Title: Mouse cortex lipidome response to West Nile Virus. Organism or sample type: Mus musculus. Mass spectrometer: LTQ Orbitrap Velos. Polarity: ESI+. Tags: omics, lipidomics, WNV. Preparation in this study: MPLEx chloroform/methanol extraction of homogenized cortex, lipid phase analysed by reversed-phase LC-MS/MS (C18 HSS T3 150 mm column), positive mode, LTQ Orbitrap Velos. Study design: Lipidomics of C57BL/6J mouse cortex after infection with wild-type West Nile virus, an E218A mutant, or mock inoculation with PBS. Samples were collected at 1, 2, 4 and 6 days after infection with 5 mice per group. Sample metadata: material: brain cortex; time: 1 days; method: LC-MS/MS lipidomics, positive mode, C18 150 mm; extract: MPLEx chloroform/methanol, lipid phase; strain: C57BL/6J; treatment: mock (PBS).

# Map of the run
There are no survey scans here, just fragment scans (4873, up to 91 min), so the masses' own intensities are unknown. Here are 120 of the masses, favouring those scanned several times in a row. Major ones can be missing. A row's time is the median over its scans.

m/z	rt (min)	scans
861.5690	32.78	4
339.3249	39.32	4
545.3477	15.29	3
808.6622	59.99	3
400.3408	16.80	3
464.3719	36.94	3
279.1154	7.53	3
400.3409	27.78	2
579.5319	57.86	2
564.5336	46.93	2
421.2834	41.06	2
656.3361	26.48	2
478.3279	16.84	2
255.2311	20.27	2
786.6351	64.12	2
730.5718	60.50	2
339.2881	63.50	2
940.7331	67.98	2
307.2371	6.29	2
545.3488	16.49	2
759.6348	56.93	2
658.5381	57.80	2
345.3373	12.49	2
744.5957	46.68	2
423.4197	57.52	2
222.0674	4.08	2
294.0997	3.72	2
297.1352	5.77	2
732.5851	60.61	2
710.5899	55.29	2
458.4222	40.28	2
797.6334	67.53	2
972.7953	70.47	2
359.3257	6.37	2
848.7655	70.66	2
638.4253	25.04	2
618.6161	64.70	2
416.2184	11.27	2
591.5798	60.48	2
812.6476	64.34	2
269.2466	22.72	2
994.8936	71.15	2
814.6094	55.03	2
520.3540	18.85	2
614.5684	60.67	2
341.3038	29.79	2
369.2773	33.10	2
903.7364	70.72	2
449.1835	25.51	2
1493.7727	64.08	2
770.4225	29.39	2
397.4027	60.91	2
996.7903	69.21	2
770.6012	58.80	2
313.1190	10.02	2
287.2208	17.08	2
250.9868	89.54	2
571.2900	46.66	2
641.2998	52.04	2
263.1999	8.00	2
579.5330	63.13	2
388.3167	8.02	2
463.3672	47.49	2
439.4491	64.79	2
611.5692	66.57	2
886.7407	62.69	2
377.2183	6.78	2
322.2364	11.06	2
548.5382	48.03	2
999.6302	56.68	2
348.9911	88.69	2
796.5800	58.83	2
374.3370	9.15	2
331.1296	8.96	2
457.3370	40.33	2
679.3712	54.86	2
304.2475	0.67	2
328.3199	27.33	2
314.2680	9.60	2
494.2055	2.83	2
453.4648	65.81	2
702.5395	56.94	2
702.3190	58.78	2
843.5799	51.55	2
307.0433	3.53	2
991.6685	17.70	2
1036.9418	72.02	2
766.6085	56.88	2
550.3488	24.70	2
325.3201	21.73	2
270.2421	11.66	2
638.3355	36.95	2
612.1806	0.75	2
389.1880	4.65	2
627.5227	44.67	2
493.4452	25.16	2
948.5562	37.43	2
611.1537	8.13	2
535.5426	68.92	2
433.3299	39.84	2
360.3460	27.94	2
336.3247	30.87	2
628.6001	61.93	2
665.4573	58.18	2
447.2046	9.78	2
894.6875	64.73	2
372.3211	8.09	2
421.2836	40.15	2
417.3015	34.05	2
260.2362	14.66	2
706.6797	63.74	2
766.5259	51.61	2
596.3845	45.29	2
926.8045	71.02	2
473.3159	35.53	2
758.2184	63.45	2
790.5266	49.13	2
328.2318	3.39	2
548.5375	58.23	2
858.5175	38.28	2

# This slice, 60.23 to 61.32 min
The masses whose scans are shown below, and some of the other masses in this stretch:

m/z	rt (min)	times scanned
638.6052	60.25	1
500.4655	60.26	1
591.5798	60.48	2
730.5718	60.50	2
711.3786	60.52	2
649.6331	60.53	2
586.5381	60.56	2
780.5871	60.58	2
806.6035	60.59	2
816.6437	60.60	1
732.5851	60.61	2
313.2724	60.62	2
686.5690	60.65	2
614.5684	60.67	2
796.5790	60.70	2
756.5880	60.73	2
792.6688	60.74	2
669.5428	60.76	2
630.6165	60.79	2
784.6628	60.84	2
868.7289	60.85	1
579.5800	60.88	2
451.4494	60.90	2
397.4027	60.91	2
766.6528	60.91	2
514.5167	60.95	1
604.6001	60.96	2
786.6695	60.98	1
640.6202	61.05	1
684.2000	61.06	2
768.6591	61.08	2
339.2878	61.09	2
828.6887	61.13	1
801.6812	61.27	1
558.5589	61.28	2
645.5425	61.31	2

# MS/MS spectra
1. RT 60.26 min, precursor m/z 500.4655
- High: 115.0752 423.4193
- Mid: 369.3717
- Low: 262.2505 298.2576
Ion formula C30H62NO4+; adduct and structure open. (p = 0.96).
Annotated peaks: 115.0752 C6H11O2+; 369.3717 C24H49O2+; 423.4193 C28H55O2+ (C2H7NO2 lost)

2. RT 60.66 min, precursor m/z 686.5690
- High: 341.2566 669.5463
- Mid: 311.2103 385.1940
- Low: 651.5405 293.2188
Ion formula C43H76NO5+; adduct and structure open. (p = 0.97). Class: Glycerolipids. This scan alone may not settle the call.
Annotated peaks: 311.2103 C17H29NO4+•; 669.5463 C43H73O5+ (NH3 lost)

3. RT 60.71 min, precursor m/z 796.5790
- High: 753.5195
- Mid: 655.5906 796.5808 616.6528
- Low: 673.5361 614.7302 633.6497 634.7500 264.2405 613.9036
Tentative composition C43H84NNaO8P+. This scan alone may not settle the call. Much of the strong signal is not assigned to this ion.

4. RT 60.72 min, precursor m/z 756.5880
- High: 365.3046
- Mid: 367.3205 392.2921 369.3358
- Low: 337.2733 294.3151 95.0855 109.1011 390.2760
Ion formula C43H83NO7P+; adduct and structure open. (p = 1.00).
Annotated peaks: 95.0855 C7H11+; 109.1011 C8H13+; 294.3151 C20H40N+; 337.2733 C21H37O3+; 365.3046 C23H41O3+; 367.3205 C23H43O3+; 369.3358 C23H45O3+; 390.2760 C20H41NO4P+; 392.2921 C20H43NO4P+

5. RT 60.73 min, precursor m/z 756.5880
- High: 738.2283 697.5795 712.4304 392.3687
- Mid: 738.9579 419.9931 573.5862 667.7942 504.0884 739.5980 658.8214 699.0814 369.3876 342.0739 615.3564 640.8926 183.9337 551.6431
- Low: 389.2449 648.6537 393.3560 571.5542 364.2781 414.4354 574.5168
Ion formula C43H83NO7P+; adduct and structure open. This scan alone may not settle the call.

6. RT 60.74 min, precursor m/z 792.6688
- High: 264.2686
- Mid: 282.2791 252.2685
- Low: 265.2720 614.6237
C48H90NO7+; most likely C48H91NO8 as [M+H-H2O]+. No structure assigned. (p = 0.99). Class: Sphingolipids.
Annotated peaks: 252.2685 C17H34N+; 264.2686 C18H34N+; 282.2791 C18H36NO+; 614.6237 C42H80NO+

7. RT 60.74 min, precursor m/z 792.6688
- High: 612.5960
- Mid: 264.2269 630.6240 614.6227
Ion formula C48H90NO7+; adduct and structure open. This scan alone may not settle the call.

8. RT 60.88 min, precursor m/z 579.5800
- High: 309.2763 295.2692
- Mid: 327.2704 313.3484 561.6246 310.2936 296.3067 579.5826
Ion formula C37H75N2O2+; adduct and structure open. This scan alone may not settle the call.

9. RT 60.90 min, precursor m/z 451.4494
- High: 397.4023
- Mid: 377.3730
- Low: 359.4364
Tentative composition C30H59O2+. Another ion of the same compound would help confirm this. (p = 0.53).
Annotated peaks: 397.4023 C26H53O2+ (C4H6 lost)

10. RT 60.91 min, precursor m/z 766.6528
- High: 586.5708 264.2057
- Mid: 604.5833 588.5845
Tentative composition C46H88NO7+. This scan alone may not settle the call.

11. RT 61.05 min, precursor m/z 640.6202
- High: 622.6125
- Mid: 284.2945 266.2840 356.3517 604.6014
Lipid Cer 40:0;O3 (C40H81NO4, [M+H]+), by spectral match. Class: ceramide.
Annotated peaks: 266.2840 C18H36N+; 284.2945 C18H38NO+; 356.3517 C22H46NO2+; 604.6014 C40H78NO2+ (2 H2O lost); 622.6125 C40H80NO3+ (H2O lost)

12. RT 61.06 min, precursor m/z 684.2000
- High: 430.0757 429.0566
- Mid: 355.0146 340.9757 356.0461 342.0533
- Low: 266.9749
Reads as siloxane background ion. This scan alone may not settle the call. (p = 0.93)

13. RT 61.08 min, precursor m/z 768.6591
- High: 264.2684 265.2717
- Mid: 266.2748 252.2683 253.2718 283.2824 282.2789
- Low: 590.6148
Tentative composition C46H88NO7+. What was isolated is the M+2 isotope of that ion.

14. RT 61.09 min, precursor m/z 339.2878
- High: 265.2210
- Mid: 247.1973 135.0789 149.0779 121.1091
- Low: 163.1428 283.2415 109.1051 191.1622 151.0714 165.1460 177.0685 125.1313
Tentative composition C21H39O3+. This scan alone may not settle the call. Much of the strong signal is not assigned to this ion.

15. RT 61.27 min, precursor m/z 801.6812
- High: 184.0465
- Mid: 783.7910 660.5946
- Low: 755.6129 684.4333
Tentative composition C46H94N2O6P+. This scan alone may not settle the call.

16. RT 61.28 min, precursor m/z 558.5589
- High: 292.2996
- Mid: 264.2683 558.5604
C38H72NO+; most likely C38H75NO3 as [M+H-2H2O]+. No structure assigned. (p = 0.79).
Annotated peaks: 264.2683 C18H34N+; 292.2996 C20H38N+; 558.5604 C38H72NO+ (precursor)

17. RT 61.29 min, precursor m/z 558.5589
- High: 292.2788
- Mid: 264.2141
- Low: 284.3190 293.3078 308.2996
Ion formula C38H72NO+; adduct and structure open. This scan alone may not settle the call.

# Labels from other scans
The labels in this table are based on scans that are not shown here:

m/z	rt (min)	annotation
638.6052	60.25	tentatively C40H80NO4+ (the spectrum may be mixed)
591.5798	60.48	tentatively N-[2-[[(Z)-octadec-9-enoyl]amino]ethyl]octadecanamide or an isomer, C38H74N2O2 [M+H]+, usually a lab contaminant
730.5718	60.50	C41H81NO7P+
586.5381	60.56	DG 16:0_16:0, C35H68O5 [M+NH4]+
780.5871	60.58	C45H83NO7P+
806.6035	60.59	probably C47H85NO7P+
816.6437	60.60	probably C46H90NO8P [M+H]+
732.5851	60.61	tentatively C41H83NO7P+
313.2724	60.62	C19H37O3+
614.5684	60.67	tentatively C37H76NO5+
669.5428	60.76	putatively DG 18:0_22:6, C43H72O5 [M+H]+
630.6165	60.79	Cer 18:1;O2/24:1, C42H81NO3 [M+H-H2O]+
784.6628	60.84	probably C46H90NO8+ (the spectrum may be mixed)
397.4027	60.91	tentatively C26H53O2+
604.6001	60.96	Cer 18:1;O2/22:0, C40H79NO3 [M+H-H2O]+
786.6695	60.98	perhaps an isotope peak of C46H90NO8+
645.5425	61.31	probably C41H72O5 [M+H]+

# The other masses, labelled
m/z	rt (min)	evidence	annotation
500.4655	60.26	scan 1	C30H62NO4+
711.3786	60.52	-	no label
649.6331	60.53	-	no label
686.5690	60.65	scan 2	probably C43H76NO5+
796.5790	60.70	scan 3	tentatively C43H84NNaO8P+ (the spectrum may be mixed)
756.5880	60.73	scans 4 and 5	C43H83NO7P+
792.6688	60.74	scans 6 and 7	probably C48H91NO8 [M+H-H2O]+
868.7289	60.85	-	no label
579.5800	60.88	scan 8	probably C37H75N2O2+
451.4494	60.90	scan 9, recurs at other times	tentatively C30H59O2+ (perhaps background, or a peak's tail)
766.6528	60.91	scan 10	tentatively C46H88NO7+
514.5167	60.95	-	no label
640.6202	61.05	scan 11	putatively Cer 40:0;O3, C40H81NO4 [M+H]+
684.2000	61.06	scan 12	probably a siloxane background ion
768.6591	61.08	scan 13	perhaps an isotope peak of C46H88NO7+
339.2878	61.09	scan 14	tentatively C21H39O3+ (the spectrum may be mixed)
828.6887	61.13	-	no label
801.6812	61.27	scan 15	tentatively C46H94N2O6P+
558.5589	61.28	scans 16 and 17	probably C38H75NO3 [M+H-2H2O]+